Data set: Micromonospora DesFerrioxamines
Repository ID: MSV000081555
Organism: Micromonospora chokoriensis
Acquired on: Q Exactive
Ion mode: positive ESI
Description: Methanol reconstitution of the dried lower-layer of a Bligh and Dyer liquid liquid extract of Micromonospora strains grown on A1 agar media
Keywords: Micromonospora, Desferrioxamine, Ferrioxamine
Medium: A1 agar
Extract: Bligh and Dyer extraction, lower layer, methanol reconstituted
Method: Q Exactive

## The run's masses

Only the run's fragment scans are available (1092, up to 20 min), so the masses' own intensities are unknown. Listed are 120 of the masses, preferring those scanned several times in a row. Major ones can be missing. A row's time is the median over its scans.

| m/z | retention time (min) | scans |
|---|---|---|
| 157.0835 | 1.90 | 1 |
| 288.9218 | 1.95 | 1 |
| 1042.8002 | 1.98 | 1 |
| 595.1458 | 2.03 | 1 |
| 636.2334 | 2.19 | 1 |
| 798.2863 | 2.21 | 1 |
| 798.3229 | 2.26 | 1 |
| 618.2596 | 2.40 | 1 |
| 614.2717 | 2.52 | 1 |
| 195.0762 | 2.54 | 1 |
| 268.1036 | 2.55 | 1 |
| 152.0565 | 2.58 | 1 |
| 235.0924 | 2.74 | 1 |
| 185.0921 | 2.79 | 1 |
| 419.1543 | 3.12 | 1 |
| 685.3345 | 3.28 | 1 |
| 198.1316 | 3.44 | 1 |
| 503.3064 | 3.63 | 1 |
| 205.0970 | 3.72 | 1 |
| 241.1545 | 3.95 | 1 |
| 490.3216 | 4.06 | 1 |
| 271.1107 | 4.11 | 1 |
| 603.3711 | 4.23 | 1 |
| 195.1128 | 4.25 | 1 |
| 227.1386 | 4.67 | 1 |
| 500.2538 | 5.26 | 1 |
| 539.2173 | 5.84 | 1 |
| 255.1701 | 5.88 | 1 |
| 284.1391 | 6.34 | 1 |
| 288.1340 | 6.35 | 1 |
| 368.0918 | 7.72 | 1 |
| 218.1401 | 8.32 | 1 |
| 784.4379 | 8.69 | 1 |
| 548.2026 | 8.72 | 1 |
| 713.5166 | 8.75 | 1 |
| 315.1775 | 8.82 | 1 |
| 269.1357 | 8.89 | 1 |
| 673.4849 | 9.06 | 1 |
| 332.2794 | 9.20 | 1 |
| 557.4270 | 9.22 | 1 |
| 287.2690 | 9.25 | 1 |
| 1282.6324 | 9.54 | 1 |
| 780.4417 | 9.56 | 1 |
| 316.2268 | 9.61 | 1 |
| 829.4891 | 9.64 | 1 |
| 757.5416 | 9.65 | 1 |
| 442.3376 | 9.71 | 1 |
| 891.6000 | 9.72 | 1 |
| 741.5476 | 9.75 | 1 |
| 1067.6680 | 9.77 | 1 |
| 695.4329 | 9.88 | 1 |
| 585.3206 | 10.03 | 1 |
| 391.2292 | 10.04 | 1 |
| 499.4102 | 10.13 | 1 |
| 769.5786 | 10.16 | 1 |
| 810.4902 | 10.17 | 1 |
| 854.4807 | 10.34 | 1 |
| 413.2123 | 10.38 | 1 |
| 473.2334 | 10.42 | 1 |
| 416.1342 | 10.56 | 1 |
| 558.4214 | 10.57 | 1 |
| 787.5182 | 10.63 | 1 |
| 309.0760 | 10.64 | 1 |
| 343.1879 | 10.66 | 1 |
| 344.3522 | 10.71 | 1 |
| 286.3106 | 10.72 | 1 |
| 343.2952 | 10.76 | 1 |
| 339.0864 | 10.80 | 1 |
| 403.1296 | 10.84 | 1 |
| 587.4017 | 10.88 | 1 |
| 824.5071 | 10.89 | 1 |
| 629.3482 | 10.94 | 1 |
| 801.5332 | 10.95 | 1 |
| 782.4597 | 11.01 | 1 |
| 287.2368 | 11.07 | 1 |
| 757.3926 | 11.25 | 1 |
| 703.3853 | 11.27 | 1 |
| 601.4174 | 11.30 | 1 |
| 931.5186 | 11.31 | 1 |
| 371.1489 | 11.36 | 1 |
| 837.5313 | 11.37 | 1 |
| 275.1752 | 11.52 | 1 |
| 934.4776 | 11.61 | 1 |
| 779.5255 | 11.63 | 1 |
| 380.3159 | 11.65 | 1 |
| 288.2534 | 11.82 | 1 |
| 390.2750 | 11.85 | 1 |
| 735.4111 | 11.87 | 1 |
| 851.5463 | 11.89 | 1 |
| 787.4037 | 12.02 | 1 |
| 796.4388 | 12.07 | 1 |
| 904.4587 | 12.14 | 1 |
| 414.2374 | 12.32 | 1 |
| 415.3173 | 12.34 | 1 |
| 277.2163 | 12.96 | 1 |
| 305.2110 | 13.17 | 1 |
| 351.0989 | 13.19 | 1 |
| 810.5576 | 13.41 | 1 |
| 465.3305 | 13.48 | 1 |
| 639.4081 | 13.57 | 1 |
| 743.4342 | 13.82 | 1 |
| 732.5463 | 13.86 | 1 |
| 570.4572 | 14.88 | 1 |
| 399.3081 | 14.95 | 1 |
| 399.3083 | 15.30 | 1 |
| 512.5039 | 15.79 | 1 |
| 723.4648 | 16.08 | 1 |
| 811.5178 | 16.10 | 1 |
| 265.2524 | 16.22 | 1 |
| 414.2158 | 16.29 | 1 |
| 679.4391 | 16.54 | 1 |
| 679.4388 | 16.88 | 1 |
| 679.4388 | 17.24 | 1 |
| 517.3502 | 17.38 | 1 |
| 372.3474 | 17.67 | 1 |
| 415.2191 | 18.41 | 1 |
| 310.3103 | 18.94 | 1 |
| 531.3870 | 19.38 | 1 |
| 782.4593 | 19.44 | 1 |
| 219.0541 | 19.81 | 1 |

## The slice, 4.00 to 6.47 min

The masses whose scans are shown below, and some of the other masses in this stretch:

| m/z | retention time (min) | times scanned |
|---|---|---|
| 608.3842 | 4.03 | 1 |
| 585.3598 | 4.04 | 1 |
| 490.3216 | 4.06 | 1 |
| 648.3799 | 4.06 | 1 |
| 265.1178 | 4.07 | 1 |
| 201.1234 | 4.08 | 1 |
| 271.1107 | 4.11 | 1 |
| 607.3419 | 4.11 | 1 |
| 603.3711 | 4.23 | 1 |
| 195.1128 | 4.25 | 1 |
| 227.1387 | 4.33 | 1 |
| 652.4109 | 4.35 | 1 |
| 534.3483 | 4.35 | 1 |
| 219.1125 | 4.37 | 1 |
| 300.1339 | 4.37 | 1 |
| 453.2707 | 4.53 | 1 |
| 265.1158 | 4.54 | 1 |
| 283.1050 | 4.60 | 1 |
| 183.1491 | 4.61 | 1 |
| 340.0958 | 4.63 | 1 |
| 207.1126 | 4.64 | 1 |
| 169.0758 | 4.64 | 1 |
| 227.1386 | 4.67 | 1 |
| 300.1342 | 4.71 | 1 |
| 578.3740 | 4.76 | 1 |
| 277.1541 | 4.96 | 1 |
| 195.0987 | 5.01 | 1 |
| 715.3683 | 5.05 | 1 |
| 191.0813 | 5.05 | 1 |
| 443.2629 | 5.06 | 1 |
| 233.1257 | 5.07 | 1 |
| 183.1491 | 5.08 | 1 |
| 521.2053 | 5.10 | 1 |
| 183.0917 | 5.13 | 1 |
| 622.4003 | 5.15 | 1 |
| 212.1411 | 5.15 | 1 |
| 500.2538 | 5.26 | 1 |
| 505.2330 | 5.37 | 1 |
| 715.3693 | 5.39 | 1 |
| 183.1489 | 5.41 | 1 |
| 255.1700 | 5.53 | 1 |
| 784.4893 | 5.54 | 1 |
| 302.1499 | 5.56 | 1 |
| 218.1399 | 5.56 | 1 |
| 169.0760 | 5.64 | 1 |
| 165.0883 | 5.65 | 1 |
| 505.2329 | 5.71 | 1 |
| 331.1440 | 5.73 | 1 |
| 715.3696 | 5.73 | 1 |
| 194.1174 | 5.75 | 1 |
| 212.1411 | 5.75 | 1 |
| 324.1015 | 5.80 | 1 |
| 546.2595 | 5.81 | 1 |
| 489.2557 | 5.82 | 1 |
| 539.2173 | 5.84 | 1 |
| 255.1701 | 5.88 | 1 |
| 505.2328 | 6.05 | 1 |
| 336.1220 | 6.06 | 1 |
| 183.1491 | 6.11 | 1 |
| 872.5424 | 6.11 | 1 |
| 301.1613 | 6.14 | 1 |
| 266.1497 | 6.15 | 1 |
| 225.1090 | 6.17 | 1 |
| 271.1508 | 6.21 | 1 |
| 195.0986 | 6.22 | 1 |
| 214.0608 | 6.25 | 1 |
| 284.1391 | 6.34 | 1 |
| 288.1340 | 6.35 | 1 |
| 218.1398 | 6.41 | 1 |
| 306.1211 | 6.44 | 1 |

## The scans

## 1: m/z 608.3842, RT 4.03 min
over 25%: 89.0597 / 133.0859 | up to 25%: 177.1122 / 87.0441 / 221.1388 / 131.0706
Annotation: Tentative: HO-PEG13-OH (C26H54O14, [M+NH4]+), O(CCOCCOCCOCCOCCOCCO)CCOCCOCCOCCOCCOCCOCCO, or a close isomer.
Peak assignments:
- 87.0441 = C4H7O2+
- 89.0597 = C4H9O2+
- 133.0859 = C6H13O3+
- 177.1122 = C8H17O4+
- 221.1388 = C10H21O5+

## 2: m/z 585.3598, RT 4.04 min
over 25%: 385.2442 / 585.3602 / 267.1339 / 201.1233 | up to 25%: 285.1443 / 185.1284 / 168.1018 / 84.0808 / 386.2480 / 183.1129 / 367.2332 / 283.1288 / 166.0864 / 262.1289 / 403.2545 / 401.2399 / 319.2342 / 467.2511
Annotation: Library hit: dehydroxynocardamine; C27H48N6O8; [M+H]+; O=C1CCC(=O)NCCCCCN(O)C(=O)CCC(=O)NCCCCCN(O)C(=O)CCC(=O)NCCCCCN1. No standard was run, so an isomer is possible.
Peak assignments:
- 84.0808 = C5H10N+
- 166.0864 = C9H12NO2+
- 168.1018 = C9H14NO2+
- 183.1129 = C9H15N2O2+
- 185.1284 = C9H17N2O2+
- 201.1233 = C9H17N2O3+
- 267.1339 = C13H19N2O4+
- 283.1288 = C13H19N2O5+
- 285.1443 = C13H21N2O5+
- 319.2342 = C14H31N4O4+
- 385.2442 = C18H33N4O5+
- 401.2399 = C18H33N4O6+
- 403.2545 = C18H35N4O6+
- 467.2511 = C22H35N4O7+
- 585.3602 = C27H49N6O8+ precursor

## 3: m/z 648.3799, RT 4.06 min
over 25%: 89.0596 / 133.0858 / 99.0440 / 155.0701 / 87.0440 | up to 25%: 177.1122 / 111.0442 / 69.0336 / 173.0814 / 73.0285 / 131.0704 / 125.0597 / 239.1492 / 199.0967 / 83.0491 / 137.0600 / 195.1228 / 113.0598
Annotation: C28H58NO15+; most likely C28H54O15 as [M+NH4]+. No structure assigned. Confidence 0.95.
Peak assignments:
- 69.0336 = C4H5O+
- 73.0285 = C3H5O2+
- 83.0491 = C5H7O+
- 87.0440 = C4H7O2+
- 89.0596 = C4H9O2+
- 99.0440 = C5H7O2+
- 111.0442 = C6H7O2+
- 125.0597 = C7H9O2+
- 131.0704 = C6H11O3+
- 133.0858 = C6H13O3+
- 137.0600 = C8H9O2+
- 155.0701 = C8H11O3+
- 173.0814 = C8H13O4+
- 177.1122 = C8H17O4+
- 195.1228 = C8H19O5+
- 199.0967 = C10H15O4+
- 239.1492 = C10H23O6+
Candidates for C28H54O15 [M+NH4]+, with the chance of each:
- OCCOCCOCCOCCOCCOCCOC1COC2C(OCCOCCOCCOCCOCCO)COC12 (in silico): 0.14
- none of these: 0.86

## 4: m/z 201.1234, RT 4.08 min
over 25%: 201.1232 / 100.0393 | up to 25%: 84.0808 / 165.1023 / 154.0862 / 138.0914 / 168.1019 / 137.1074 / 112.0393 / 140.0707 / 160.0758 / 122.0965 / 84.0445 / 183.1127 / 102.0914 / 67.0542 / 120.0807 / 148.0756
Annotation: Composition C9H17N2O3+; not identified further. Possibly formed in the source. Confidence 0.99.
Peak assignments:
- 67.0542 = C5H7+
- 84.0445 = C4H6NO+
- 84.0808 = C5H10N+
- 100.0393 = C4H6NO2+
- 102.0914 = C5H12NO+ loss of C4H5NO2
- 112.0393 = C5H6NO2+ loss of C4H11NO
- 120.0807 = C8H10N+
- 122.0965 = C8H12N+ loss of CH5NO3
- 137.1074 = C8H13N2+ loss of CH2O2 + H2O
- 138.0914 = C8H12NO+ loss of CH5NO2
- 140.0707 = C7H10NO2+ loss of C2H7NO
- 154.0862 = C8H12NO2+ loss of CH5NO
- 165.1023 = C9H13N2O+ loss of 2 H2O
- 183.1127 = C9H15N2O2+ loss of H2O
- 201.1232 = C9H17N2O3+ precursor

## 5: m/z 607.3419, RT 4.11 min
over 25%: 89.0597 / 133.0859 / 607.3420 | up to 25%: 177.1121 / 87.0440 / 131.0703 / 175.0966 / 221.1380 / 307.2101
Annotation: Comes out with scan 2, and the two masses fit one molecule, C27H48N6O8, as [M+H]+ there and [M+Na]+ here. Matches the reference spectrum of dehydroxynocardamine. Formula C27H48N6O8, ion [M+Na]+, structure O=C1CCC(=O)NCCCCCN(O)C(=O)CCC(=O)NCCCCCN(O)C(=O)CCC(=O)NCCCCCN1.
Peak assignments:
- 87.0440 = C4H7O2+
- 131.0703 = C6H11O3+
- 175.0966 = C8H15O4+
- 607.3420 = C27H48N6NaO8+ precursor

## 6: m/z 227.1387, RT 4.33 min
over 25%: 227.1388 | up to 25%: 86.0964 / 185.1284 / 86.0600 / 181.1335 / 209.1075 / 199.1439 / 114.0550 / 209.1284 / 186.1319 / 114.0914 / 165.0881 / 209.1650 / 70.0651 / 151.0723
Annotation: [M+H]+ of C11H18N2O3; a weak lead is cyclo(L-Leu-L-4-Hyp), CC(C)CC1NC(=O)C2CC(O)CN2C1=O or something close to it. Confidence 0.51.
Peak assignments:
- 70.0651 = C4H8N+
- 86.0600 = C4H8NO+
- 86.0964 = C5H12N+
- 114.0550 = C5H8NO2+
- 114.0914 = C6H12NO+
- 181.1335 = C10H17N2O+ loss of CH2O2
- 185.1284 = C9H17N2O2+ loss of C2H2O
- 199.1439 = C10H19N2O2+ loss of CO
- 209.1284 = C11H17N2O2+ loss of H2O
- 227.1388 = C11H19N2O3+ precursor

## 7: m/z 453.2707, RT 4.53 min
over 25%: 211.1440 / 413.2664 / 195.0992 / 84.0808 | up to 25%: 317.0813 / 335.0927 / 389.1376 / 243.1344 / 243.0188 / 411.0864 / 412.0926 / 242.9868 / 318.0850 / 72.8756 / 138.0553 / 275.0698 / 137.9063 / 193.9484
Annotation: Tentative composition C22H37N4O6+. Confidence 0.65.
Peak assignments:
- 84.0808 = C5H10N+
- 138.0553 = C7H8NO2+
- 211.1440 = C11H19N2O2+
- 243.1344 = C11H19N2O4+

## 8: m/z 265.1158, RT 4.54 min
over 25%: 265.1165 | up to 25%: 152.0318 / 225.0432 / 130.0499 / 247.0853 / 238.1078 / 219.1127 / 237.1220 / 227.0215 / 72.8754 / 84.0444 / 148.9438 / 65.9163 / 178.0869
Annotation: Tentative composition C11H18N2NaO4+.

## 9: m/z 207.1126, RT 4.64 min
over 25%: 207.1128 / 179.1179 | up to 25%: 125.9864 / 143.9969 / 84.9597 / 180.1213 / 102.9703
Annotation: Tentative composition C11H15N2O2+. This ion alone may not settle the call. Confidence 0.86.
Peak assignments:
- 179.1179 = C10H15N2O+ loss of CO
- 207.1128 = C11H15N2O2+ precursor

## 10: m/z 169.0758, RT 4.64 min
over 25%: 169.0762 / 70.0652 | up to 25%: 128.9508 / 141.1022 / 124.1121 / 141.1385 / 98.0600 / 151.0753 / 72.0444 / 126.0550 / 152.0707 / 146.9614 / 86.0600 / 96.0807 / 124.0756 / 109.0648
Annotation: Composition C11H9N2+; not identified further.

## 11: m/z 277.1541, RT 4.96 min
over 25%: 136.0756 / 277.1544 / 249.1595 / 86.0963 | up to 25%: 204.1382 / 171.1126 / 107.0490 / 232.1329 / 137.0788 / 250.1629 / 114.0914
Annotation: Cyclo(Tyr-Leu), C15H20N2O3, [M+H]+, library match (level 2). SMILES CC(C)CC1NC(=O)C(Cc2ccc(O)cc2)NC1=O A positional isomer or stereoisomer could give the same spectrum.
Peak assignments:
- 86.0963 = C5H12N+
- 107.0490 = C7H7O+
- 136.0756 = C8H10NO+
- 171.1126 = C8H15N2O2+
- 232.1329 = C14H18NO2+ loss of CH3NO
- 249.1595 = C14H21N2O2+ loss of CO
- 277.1544 = C15H21N2O3+ precursor

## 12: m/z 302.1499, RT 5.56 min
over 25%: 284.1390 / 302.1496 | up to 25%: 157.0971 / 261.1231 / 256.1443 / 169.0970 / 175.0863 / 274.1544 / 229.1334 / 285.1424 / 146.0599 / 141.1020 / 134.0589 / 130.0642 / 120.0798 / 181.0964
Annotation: [M+H]+ of C16H19N3O3; a weak lead is CC(C)C1NC(=O)C2CC3(O)c4ccccc4NC3N2C1=O or something close to it. Confidence 0.51.
Peak assignments:
- 130.0642 = C9H8N+
- 141.1020 = C7H13N2O+
- 146.0599 = C9H8NO+
- 157.0971 = C7H13N2O2+
- 169.0970 = C8H13N2O2+
- 175.0863 = C10H11N2O+
- 229.1334 = C14H17N2O+ loss of C2H3NO2
- 256.1443 = C15H18N3O+ loss of CH2O2
- 261.1231 = C14H17N2O3+ loss of C2H3N
- 274.1544 = C15H20N3O2+ loss of CO
- 284.1390 = C16H18N3O2+ loss of H2O
- 302.1496 = C16H20N3O3+ precursor
Candidates for C16H19N3O3 [M+H]+, with the chance of each:
- CC(C)C1NC(=O)C2CC3(O)c4ccccc4NC3N2C1=O: 0.34
- none of these: 0.66

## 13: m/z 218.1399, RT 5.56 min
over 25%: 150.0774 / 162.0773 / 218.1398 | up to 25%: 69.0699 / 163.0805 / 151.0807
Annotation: C11H16N5+; most likely C11H15N5 as [M+H]+. No structure assigned. Confidence 0.99.
Peak assignments:
- 69.0699 = C5H9+
- 150.0774 = C6H8N5+ loss of C5H8
- 162.0773 = C7H8N5+ loss of C4H8
- 218.1398 = C11H16N5+ precursor
Candidates for C11H15N5 [M+H]+, with the chance of each:
- 9-methyl-N-(3-methylbut-2-enyl)purin-6-amine, CC(C)=CCNc1ncnc2c1ncn2C: 0.38
- CC(C)=CCNc1ncnc2c1cnn2C: 0.17
- N-methyl-N-(3-methylbut-2-enyl)-7H-purin-6-amine, CC(C)=CCN(C)c1ncnc2nc[nH]c12: 0.04
- 7-methyl-N-(3-methylbut-2-enyl)purin-6-amine, CC(C)=CCNc1ncnc2ncn(C)c12: 0.03
- none of these: 0.38

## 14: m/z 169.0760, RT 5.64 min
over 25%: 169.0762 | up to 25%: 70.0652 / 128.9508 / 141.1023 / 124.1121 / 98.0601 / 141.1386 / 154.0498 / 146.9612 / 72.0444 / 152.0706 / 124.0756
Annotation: Composition C11H9N2+; not identified further.

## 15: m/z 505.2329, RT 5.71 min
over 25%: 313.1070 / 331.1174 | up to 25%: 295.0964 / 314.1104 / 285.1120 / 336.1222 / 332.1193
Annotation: Formula candidates: C29H33N2O6+ 0.49.

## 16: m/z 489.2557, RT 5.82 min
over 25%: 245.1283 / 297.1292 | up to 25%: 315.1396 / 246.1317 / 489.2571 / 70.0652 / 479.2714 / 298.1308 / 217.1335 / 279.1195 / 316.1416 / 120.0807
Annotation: Formula candidates: C21H37N4O9+ 0.28.

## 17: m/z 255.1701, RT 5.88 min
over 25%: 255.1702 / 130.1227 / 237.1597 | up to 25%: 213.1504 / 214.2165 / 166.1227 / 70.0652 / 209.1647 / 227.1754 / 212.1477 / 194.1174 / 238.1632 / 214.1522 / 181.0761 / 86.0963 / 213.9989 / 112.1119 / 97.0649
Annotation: C13H23N2O3+; most likely C13H22N2O3 as [M+H]+. No structure assigned. Confidence 0.74.
Peak assignments:
- 70.0652 = C4H8N+
- 130.1227 = C7H16NO+
- 166.1227 = C10H16NO+ loss of C3H7NO2
- 194.1174 = C11H16NO2+ loss of C2H7NO
- 209.1647 = C12H21N2O+ loss of CH2O2
- 227.1754 = C12H23N2O2+ loss of CO
- 237.1597 = C13H21N2O2+ loss of H2O
- 255.1702 = C13H23N2O3+ precursor

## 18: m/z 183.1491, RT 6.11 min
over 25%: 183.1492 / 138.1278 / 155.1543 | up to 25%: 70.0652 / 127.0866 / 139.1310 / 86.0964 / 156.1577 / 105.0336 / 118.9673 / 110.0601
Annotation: C10H19N2O+; most likely C10H18N2O as [M+H]+. No structure assigned. Confidence 0.72.
Peak assignments:
- 70.0652 = C4H8N+
- 127.0866 = C6H11N2O+ loss of C4H8
- 138.1278 = C9H16N+ loss of CH3NO
- 155.1543 = C9H19N2+ loss of CO
- 183.1492 = C10H19N2O+ precursor

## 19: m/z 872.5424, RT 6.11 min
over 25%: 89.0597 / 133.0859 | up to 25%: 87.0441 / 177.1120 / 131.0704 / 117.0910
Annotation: Likely OCCOCCOCCOCCOCCOCCOCCOCCOCCOCCOCCOCCOCCOCCOCCOCCOCCOCCOCCO (C38H78O20, [M+NH4]+). Confidence 0.73.
Peak assignments:
- 87.0441 = C4H7O2+
- 89.0597 = C4H9O2+ from *CCOCCO
- 131.0704 = C6H11O3+
- 133.0859 = C6H13O3+ from *CCOCCOCCO
- 177.1120 = C8H17O4+ from *CCOCCOCCOCCO
Candidates for C38H78O20 [M+NH4]+, with the chance of each:
- OCCOCCOCCOCCOCCOCCOCCOCCOCCOCCOCCOCCOCCOCCOCCOCCOCCOCCOCCO: 0.73
- none of these: 0.27

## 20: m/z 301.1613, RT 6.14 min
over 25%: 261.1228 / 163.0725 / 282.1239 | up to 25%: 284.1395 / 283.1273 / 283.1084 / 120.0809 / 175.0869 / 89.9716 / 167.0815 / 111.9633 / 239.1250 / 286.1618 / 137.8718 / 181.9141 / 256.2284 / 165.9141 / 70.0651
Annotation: Tentative composition C11H21N6O4+. This scan alone may not settle the call.

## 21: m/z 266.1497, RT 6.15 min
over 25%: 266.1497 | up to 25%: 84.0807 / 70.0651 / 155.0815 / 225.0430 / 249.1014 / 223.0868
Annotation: Tentative composition C13H20N3O3+. Confidence 0.68.
Peak assignments:
- 70.0651 = C4H8N+
- 84.0807 = C5H10N+
- 155.0815 = C7H11N2O2+
- 266.1497 = C13H20N3O3+ precursor

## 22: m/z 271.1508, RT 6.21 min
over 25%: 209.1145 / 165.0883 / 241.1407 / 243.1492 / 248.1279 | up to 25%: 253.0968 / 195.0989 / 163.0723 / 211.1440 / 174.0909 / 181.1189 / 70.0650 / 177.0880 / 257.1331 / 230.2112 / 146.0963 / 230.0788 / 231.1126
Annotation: Losses from the precursor: CH2O to 241.1407. Small ions: 70.0650 C4H8N+.

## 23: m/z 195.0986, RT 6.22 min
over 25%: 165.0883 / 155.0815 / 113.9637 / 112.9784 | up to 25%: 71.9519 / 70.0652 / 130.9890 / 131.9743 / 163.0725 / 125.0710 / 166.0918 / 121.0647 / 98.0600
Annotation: Losses from the precursor: CH2O to 165.0883. Small ions: 155.0815 C7H11N2O2+, 70.0652 C4H8N+.

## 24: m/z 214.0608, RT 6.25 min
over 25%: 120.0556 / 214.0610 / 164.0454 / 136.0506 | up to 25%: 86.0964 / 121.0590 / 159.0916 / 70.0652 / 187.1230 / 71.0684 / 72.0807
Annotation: Small ions: 120.0556 C6H6N3+. Formula candidates: C11H8N3O2+ 0.85. The first would be C11H7N3O2 as [M+H]+.

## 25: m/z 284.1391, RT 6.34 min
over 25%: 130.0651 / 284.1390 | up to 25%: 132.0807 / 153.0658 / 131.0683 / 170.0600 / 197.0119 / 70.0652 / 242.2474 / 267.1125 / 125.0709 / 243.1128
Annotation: Putatively cyclo(L-Trp-L-Pro) (C16H17N3O2, [M+H]+): O=C1NC(Cc2c[nH]c3ccccc23)C(=O)N2CCCC12.
Peak assignments:
- 125.0709 = C6H9N2O+
- 130.0651 = C9H8N+ indolylmethyl (quinolinium)
- 132.0807 = C9H10N+ from *Cc1c[nH]c2ccccc12
- 153.0658 = C7H9N2O2+ from *C1NC(=O)C2CCCN2C1=O
- 170.0600 = C11H8NO+
- 284.1390 = C16H18N3O2+ precursor

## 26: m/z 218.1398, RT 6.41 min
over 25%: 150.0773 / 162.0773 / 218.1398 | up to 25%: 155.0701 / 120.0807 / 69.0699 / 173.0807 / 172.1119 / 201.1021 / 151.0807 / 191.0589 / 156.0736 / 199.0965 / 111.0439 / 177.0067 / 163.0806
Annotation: Tentative composition C11H16N5+. This spectrum alone may not be enough to confirm it. Confidence 0.84.
Peak assignments:
- 69.0699 = C5H9+
- 120.0807 = C8H10N+ loss of C3H6N4
- 150.0773 = C6H8N5+ loss of C5H8
- 162.0773 = C7H8N5+ loss of C4H8
- 218.1398 = C11H16N5+ precursor
Candidates for C11H15N5 [M+H]+, with the chance of each:
- 9-methyl-N-(3-methylbut-2-enyl)purin-6-amine, CC(C)=CCNc1ncnc2c1ncn2C: 0.27
- CC(C)=CCNc1ncnc2c1cnn2C: 0.13
- N-methyl-N-(3-methylbut-2-enyl)-7H-purin-6-amine, CC(C)=CCN(C)c1ncnc2nc[nH]c12: 0.03
- none of these: 0.57

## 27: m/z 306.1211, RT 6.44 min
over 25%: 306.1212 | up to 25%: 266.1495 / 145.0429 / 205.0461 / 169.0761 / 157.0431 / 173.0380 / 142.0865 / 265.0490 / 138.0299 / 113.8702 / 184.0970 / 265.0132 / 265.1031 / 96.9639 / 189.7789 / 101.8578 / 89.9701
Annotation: Composition C16H17N3NaO2+; not identified further. This ion alone may not settle the call.

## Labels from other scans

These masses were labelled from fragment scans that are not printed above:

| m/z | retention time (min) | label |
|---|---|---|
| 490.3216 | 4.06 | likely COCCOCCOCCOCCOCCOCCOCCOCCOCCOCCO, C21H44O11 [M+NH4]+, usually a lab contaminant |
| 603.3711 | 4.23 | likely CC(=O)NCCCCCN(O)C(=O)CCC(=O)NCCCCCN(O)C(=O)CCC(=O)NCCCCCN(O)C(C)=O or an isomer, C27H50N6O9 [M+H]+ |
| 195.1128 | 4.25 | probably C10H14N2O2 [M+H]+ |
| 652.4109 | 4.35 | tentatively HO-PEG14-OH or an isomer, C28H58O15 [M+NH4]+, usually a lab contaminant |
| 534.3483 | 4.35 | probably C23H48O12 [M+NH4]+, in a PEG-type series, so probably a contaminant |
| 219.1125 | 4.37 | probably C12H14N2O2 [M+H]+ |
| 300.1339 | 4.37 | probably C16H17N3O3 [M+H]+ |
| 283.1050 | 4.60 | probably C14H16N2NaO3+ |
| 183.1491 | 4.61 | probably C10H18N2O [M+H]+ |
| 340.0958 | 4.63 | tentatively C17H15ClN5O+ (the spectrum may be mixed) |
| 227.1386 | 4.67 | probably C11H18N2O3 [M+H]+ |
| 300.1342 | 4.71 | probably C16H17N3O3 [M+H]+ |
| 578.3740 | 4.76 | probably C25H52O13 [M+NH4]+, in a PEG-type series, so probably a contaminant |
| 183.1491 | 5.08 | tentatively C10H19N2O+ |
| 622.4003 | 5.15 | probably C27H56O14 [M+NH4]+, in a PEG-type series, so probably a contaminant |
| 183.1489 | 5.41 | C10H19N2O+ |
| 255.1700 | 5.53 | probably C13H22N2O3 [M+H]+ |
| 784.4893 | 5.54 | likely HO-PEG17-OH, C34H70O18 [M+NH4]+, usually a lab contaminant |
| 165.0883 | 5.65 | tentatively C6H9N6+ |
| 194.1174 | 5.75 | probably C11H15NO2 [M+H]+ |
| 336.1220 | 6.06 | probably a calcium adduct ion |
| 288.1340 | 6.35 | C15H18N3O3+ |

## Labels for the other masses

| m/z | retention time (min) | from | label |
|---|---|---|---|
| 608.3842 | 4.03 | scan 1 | tentatively HO-PEG13-OH or an isomer, C26H54O14 [M+NH4]+, usually a lab contaminant |
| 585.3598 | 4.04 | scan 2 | putatively dehydroxynocardamine, C27H48N6O8 [M+H]+ |
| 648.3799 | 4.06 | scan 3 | probably C28H54O15 [M+NH4]+ |
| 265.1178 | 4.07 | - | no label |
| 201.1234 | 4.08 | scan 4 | C9H17N2O3+ |
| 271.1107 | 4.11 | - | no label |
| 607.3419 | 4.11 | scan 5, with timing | probably [M+Na]+ of the molecule that gives 585.3598 (putatively dehydroxynocardamine) |
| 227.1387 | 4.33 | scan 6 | tentatively cyclo(L-Leu-L-4-Hyp) or an isomer, C11H18N2O3 [M+H]+ |
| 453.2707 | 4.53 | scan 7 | tentatively C22H37N4O6+ |
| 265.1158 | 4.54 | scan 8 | tentatively C11H18N2NaO4+ |
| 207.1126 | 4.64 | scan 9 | tentatively C11H15N2O2+ |
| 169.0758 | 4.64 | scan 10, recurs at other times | probably C11H9N2+ (perhaps background, or a peak's tail) |
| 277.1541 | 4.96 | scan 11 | putatively Cyclo(Tyr-Leu) or an isomer, C15H20N2O3 [M+H]+ |
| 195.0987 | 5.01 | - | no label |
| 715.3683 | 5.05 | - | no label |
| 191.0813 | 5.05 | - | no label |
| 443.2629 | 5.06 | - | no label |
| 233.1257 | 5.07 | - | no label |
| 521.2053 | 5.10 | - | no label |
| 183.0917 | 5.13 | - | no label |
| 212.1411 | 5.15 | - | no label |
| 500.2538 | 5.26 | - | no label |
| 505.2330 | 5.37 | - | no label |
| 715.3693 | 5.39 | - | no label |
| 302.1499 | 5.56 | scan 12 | tentatively CC(C)C1NC(=O)C2CC3(O)c4ccccc4NC3N2C1=O or an isomer, C16H19N3O3 [M+H]+ |
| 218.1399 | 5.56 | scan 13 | probably C11H15N5 [M+H]+ |
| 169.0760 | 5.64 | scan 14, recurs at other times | probably C11H9N2+ (perhaps background, or a peak's tail) |
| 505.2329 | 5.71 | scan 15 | no label |
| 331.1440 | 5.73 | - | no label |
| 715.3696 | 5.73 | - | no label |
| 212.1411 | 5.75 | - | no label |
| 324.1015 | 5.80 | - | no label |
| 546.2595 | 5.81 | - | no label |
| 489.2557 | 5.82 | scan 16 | no label |
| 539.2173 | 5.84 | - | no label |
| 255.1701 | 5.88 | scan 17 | probably C13H22N2O3 [M+H]+ |
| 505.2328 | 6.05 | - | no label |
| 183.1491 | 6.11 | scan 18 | probably C10H18N2O [M+H]+ |
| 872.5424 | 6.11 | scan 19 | likely OCCOCCOCCOCCOCCOCCOCCOCCOCCOCCOCCOCCOCCOCCOCCOCCOCCOCCOCCO, C38H78O20 [M+NH4]+, usually a lab contaminant |
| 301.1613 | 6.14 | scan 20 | tentatively C11H21N6O4+ |
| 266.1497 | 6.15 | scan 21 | tentatively C13H20N3O3+ |
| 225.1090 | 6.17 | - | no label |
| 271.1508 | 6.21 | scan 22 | no label |
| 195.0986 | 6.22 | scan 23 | no label |
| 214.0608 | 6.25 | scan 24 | no label |
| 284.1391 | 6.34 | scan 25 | putatively cyclo(L-Trp-L-Pro), C16H17N3O2 [M+H]+ |
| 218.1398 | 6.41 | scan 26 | tentatively C11H16N5+ |
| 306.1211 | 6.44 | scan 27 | probably C16H17N3NaO2+ |

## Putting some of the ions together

- At 4.04 min, 2 masses probably come from one molecule, putatively dehydroxynocardamine (C27H48N6O8): 585.3598 [M+H]+ and 607.3419 [M+Na]+.